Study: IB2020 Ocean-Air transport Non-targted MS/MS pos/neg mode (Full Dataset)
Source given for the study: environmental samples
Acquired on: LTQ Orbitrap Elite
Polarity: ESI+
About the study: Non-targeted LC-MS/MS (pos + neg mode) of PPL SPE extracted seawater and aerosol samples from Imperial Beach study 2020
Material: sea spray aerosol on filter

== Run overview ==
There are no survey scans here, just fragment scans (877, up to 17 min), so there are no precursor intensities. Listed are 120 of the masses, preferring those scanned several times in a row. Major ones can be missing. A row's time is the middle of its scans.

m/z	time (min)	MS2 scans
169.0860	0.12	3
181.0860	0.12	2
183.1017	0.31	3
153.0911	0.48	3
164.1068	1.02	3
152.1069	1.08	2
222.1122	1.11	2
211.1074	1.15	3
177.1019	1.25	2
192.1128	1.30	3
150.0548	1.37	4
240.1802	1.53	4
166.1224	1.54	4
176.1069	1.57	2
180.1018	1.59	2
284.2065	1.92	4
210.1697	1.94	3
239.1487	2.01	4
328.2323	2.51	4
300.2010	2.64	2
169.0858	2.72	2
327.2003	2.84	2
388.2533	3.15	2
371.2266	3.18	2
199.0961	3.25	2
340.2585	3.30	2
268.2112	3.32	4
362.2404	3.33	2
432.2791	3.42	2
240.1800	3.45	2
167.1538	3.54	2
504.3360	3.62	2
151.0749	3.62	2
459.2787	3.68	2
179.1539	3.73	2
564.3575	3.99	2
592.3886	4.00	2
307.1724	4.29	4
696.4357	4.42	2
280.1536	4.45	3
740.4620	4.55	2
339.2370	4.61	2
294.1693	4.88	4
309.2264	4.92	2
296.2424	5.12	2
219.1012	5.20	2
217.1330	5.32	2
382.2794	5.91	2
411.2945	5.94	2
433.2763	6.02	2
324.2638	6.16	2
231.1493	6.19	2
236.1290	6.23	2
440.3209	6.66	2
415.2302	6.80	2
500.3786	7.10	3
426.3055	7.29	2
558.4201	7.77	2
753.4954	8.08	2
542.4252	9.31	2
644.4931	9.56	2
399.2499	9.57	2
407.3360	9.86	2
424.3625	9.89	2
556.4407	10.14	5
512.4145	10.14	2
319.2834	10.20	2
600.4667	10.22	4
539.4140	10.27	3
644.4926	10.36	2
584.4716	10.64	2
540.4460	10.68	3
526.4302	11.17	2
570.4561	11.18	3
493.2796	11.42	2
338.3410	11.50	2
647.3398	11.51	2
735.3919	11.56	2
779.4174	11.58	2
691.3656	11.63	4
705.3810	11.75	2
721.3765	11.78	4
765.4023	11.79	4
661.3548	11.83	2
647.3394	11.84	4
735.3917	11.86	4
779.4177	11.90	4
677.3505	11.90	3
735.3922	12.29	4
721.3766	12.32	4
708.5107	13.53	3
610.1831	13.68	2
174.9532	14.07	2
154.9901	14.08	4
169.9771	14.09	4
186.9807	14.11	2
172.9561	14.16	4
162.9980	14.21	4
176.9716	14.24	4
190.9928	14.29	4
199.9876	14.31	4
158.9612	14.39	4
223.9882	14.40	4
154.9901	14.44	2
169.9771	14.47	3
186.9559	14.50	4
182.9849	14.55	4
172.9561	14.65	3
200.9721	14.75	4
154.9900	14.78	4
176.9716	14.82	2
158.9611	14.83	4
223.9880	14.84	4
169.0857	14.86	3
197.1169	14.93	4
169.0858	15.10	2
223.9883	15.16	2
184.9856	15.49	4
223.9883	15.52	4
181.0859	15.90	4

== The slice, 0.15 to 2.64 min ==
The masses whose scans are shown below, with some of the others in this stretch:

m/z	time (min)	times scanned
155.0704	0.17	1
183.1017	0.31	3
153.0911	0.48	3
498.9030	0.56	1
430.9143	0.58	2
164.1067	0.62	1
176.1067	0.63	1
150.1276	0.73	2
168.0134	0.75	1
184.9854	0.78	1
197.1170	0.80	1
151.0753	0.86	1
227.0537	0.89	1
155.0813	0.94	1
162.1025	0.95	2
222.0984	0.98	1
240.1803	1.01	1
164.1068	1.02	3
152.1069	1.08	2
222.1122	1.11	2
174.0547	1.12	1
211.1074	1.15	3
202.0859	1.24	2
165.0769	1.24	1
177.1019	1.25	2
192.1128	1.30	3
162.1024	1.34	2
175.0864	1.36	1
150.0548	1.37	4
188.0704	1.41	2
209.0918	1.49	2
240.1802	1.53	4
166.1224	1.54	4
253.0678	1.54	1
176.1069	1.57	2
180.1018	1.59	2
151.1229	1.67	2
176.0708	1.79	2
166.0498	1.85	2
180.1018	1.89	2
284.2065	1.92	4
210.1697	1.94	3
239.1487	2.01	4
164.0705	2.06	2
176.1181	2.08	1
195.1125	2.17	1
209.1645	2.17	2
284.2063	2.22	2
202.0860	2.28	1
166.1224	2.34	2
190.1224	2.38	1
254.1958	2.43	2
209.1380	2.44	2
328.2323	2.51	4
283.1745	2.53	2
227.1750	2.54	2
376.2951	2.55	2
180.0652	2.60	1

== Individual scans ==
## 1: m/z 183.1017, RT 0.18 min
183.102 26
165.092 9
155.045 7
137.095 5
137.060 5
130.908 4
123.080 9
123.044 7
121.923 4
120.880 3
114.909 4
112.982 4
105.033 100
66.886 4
C10H15O3+; most likely C10H14O3 as [M+H]+. No structure assigned.
Assigned peaks:
- 105.033 C7H5O+
- 123.044 C7H7O2+
- 123.080 C8H11O+
- 137.060 C8H9O2+
- 137.095 C9H13O+
- 183.102 precursor

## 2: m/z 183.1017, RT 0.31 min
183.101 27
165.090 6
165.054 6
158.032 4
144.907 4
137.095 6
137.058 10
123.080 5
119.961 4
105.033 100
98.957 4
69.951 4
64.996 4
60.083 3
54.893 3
C10H15O3+; most likely C10H14O3 as [M+H]+. No structure assigned.
Assigned peaks:
- 105.033 C7H5O+
- 123.080 C8H11O+
- 137.058 C8H9O2+
- 137.095 C9H13O+
- 165.090 C10H13O2+
- 183.101 precursor

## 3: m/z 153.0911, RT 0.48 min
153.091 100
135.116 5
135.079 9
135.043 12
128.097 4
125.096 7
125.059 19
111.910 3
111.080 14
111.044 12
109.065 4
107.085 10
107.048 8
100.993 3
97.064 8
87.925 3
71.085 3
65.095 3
The ion is C9H13O2+.
Assigned peaks:
- 71.085 C5H11+
- 97.064 C6H9O+
- 107.048 C7H7O+
- 107.085 C8H11+
- 109.065 C7H9O+
- 111.044 C6H7O2+
- 111.080 C7H11O+
- 125.059 C7H9O2+
- 125.096 C8H13O+
- 135.079 C9H11O+
- 153.091 precursor

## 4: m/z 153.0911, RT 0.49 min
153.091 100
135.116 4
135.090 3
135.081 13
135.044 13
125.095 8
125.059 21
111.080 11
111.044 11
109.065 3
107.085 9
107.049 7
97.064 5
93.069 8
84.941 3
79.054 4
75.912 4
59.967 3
The ion is C9H13O2+.
Assigned peaks:
- 79.054 C6H7+
- 93.069 C7H9+
- 97.064 C6H9O+
- 107.049 C7H7O+
- 107.085 C8H11+
- 109.065 C7H9O+
- 111.044 C6H7O2+
- 111.080 C7H11O+
- 125.059 C7H9O2+
- 125.095 C8H13O+
- 135.081 C9H11O+
- 153.091 precursor

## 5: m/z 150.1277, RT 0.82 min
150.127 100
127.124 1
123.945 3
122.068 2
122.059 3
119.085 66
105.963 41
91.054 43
The ion is C10H16N+. Likely class: Benzene and substituted derivatives.
Assigned peaks:
- 91.054 C7H7+
- 119.085 C9H11+
- 150.127 precursor

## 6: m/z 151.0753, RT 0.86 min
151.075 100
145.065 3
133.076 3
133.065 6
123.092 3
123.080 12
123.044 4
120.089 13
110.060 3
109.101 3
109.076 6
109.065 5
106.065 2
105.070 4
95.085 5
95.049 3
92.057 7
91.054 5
The ion is C9H11O2+. This scan alone may not settle the call.

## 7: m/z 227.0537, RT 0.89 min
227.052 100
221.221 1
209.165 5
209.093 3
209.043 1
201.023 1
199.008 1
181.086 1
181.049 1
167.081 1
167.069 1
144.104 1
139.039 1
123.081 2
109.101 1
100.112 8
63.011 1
Precursor loses H2O to 209.043, CH2O2 to 181.049. Small ions: 139.039 C7H7O3+, 123.081 C8H11O+. No formula scored well. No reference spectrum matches.

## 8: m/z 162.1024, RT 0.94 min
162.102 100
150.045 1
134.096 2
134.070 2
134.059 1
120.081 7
The ion is C9H12N3+.
Assigned peaks:
- 120.081 C8H10N+
- 134.070 C7H8N3+
- 162.102 precursor

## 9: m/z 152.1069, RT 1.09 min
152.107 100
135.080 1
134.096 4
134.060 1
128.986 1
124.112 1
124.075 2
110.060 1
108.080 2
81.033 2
The ion is C9H14NO+.
Assigned peaks:
- 81.033 C5H5O+
- 108.080 C7H10N+
- 110.060 C6H8NO+
- 124.075 C7H10NO+
- 124.112 C8H14N+
- 134.096 C9H12N+
- 135.080 C9H11O+
- 152.107 precursor
Candidates for C9H15NO2 [M+H-H2O]+, with the chance of each:
- 2-(2,3,5,6,7,8-hexahydro-1H-pyrrolizin-1-yl)acetic acid, O=C(O)CC1CCN2CCCC12 16%
- something else 84%

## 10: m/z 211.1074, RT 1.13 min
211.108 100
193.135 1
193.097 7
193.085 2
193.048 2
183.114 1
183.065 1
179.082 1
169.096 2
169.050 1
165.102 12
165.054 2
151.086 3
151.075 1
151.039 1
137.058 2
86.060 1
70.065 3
The ion is C10H15N2O3+. Likely class: Carboxylic acids and derivatives.
Assigned peaks:
- 70.065 C4H8N+
- 86.060 C4H8NO+
- 137.058 C8H9O2+
- 151.039 C8H7O3+
- 151.075 C9H11O2+
- 151.086 C8H11N2O+
- 165.054 C9H9O3+
- 165.102 C9H13N2O+
- 169.096 C8H13N2O2+
- 179.082 C9H11N2O2+
- 193.097 C10H13N2O2+
- 211.108 precursor
Candidates for C10H14N2O3 [M+H]+, with the chance of each:
- Cyclic-Pro-hyp, O=C1C2CC(O)CN2C(=O)C2CCCN12 7%
- Pelopurin A, O=C1C2CCCN2C(=O)C2(O)CCCN12 6%
- something else 87%

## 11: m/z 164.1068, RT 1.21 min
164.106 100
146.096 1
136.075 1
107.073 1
C10H14NO+; most likely C10H13NO as [M+H]+. No structure assigned.
Assigned peaks:
- 107.073 C7H9N+•
- 136.075 C8H10NO+
- 146.096 C10H12N+
- 164.106 precursor
Candidates for C10H13NO [M+H]+, with the chance of each:
- N-(2-ethylphenyl)acetamide, CCc1ccccc1NC(C)=O 8%
- CCc1ccc(C2OC2C)nc1 (in silico) 6%
- N-(2-ethyl-6-methylphenyl)formamide, CCc1cccc(C)c1NC=O (in silico) 3%
- something else 83%

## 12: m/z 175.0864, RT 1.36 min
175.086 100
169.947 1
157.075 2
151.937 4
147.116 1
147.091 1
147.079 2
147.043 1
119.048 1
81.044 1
The ion is C10H11N2O+. This scan alone may not settle the call.

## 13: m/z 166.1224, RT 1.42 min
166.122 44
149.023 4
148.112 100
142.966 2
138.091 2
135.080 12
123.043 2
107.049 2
The ion is C10H16NO+.
Assigned peaks:
- 135.080 C9H11O+
- 148.112 C10H14N+
- 166.122 precursor

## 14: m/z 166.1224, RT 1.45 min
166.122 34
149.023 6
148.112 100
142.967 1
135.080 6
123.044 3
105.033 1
The ion is C10H16NO+.
Assigned peaks:
- 135.080 C9H11O+
- 148.112 C10H14N+
- 166.122 precursor

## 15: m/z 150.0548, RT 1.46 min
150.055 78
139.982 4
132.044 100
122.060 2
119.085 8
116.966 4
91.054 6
The ion is C8H8NO2+.
Assigned peaks:
- 91.054 C7H7+
- 132.044 C8H6NO+
- 150.055 precursor

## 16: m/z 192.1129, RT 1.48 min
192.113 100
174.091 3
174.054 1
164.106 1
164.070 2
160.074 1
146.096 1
Tentative composition C10H14N3O+. Another ion of the same compound would help confirm this.

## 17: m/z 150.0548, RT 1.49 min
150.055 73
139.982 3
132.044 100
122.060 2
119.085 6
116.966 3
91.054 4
The ion is C8H8NO2+.
Assigned peaks:
- 91.054 C7H7+
- 132.044 C8H6NO+
- 150.055 precursor

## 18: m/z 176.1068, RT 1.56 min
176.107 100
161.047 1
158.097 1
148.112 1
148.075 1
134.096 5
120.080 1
The ion is C11H14NO+.
Assigned peaks:
- 120.080 C8H10N+
- 134.096 C9H12N+
- 148.075 C9H10NO+
- 148.112 C10H14N+
- 158.097 C11H12N+
- 176.107 precursor

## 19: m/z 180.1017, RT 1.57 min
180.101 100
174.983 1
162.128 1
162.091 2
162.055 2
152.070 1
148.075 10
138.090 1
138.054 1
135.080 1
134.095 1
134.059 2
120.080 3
C10H14NO2+; most likely C10H13NO2 as [M+H]+. No structure assigned.
Assigned peaks:
- 120.080 C8H10N+
- 134.059 C8H8NO+
- 134.095 C9H12N+
- 135.080 C9H11O+
- 138.054 C7H8NO2+
- 138.090 C8H12NO+
- 148.075 C9H10NO+
- 152.070 C8H10NO2+
- 162.091 C10H12NO+
- 180.101 precursor

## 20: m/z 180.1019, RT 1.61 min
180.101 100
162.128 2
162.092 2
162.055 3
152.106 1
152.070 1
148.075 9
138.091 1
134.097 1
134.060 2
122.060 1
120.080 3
The ion is C10H14NO2+.
Assigned peaks:
- 120.080 C8H10N+
- 122.060 C7H8NO+
- 134.060 C8H8NO+
- 138.091 C8H12NO+
- 148.075 C9H10NO+
- 152.070 C8H10NO2+
- 152.106 C9H14NO+
- 162.092 C10H12NO+
- 180.101 precursor

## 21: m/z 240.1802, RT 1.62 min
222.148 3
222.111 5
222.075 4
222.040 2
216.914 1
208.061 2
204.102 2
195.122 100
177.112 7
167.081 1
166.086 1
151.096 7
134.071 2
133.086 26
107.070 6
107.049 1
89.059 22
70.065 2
C10H26NO5+; most likely C10H22O5 as [M+NH4]+. No structure assigned. Likely class: Organooxygen compounds.
Assigned peaks:
- 89.059 C4H9O2+
- 107.070 C4H11O3+
- 151.096 C6H15O4+
- 177.112 C8H17O4+
- 195.122 C8H19O5+
Candidates for C10H22O5 [M+NH4]+, with the chance of each:
- 3,6,9,12-Tetraoxatetradecan-1-ol, CCOCCOCCOCCOCCO 43%
- something else 57%

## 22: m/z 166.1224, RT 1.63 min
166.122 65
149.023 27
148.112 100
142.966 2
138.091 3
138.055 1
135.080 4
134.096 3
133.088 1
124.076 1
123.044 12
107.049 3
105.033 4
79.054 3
The ion is C10H16NO+. Likely class: Benzene and substituted derivatives.
Assigned peaks:
- 135.080 C9H11O+
- 148.112 C10H14N+
- 166.122 precursor

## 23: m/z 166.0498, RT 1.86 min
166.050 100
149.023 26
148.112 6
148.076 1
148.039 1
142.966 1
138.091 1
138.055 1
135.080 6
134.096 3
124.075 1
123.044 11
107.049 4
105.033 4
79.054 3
The ion is C8H8NO3+.
Assigned peaks:
- 79.054 C6H7+
- 105.033 C7H5O+
- 107.049 C7H7O+
- 123.044 C7H7O2+
- 149.023 C8H5O3+
- 166.050 precursor

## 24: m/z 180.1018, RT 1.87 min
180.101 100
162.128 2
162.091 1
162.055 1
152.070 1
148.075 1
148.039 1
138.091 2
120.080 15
The ion is C10H14NO2+.
Assigned peaks:
- 120.080 C8H10N+
- 138.091 C8H12NO+
- 152.070 C8H10NO2+
- 162.091 C10H12NO+
- 180.101 precursor

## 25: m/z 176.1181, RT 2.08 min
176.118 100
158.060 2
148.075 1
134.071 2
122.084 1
Tentative composition C9H19OS+. What was isolated is the M+1 isotope of that ion.

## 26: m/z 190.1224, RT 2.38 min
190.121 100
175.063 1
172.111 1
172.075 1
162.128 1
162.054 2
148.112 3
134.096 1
The ion is C12H16NO+.
Assigned peaks:
- 134.096 C9H12N+
- 148.112 C10H14N+
- 162.128 C11H16N+
- 172.111 C12H14N+
- 190.121 precursor

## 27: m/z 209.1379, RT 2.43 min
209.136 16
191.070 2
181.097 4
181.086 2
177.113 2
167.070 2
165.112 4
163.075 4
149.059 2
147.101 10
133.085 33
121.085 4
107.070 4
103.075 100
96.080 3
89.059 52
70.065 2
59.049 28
The ion is C9H21O5+. Likely class: Organooxygen compounds.
Assigned peaks:
- 59.049 C3H7O+
- 89.059 C4H9O2+
- 103.075 C5H11O2+
- 107.070 C4H11O3+
- 133.085 C6H13O3+
- 147.101 C7H15O3+
- 165.112 C7H17O4+
- 209.136 precursor

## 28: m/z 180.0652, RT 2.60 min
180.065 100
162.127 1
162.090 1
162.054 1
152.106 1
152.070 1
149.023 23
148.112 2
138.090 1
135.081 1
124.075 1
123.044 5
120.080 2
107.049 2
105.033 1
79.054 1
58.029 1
The ion is C9H10NO3+. Likely class: Benzene and substituted derivatives.
Assigned peaks:
- 107.049 C7H7O+
- 123.044 C7H7O2+
- 149.023 C8H5O3+
- 162.054 C9H8NO2+
- 180.065 precursor

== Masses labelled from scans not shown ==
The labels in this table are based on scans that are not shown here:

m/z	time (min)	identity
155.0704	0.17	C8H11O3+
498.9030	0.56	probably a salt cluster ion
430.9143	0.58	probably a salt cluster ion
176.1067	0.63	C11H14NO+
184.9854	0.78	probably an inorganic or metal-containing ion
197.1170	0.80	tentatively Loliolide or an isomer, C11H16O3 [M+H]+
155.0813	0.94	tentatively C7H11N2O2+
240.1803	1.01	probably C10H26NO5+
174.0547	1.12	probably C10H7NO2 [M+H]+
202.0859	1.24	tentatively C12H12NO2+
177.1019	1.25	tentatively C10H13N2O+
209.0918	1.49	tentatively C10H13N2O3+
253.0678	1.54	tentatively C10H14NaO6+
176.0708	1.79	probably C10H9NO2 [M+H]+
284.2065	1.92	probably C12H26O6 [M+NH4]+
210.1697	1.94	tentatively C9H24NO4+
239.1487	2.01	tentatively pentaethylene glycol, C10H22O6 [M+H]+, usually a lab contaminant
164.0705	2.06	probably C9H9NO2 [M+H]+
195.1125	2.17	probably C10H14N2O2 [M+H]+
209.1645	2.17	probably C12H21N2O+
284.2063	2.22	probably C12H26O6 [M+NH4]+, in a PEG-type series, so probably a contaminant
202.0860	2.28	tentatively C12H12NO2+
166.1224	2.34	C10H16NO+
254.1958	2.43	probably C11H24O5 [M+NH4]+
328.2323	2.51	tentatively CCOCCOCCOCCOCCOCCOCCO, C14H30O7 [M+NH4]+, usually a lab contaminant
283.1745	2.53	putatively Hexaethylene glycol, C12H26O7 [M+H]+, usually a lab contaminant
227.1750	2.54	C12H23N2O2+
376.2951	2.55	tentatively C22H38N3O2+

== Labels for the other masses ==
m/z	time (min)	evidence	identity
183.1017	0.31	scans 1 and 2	probably C10H14O3 [M+H]+
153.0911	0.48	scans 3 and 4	C9H13O2+
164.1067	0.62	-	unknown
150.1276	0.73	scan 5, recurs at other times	C10H16N+ (perhaps background, or a peak's tail)
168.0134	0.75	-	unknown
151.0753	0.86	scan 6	probably C9H11O2+
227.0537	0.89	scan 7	unknown
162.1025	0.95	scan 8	C9H12N3+
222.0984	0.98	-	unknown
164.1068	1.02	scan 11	probably C10H13NO [M+H]+
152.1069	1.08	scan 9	C9H14NO+
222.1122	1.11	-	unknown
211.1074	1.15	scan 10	C10H15N2O3+
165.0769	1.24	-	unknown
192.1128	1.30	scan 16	tentatively C10H14N3O+
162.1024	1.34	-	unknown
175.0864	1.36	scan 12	probably C10H11N2O+
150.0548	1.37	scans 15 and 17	C8H8NO2+
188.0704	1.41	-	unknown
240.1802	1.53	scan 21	probably C10H22O5 [M+NH4]+
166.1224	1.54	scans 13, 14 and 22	C10H16NO+
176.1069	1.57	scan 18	C11H14NO+
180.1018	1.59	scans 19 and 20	probably C10H13NO2 [M+H]+
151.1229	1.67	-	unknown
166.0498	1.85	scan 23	C8H8NO3+
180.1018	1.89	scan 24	C10H14NO2+
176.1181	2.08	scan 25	perhaps an isotope peak of C9H19OS+
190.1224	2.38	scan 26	C12H16NO+
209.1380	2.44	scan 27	C9H21O5+
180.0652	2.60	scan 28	C9H10NO3+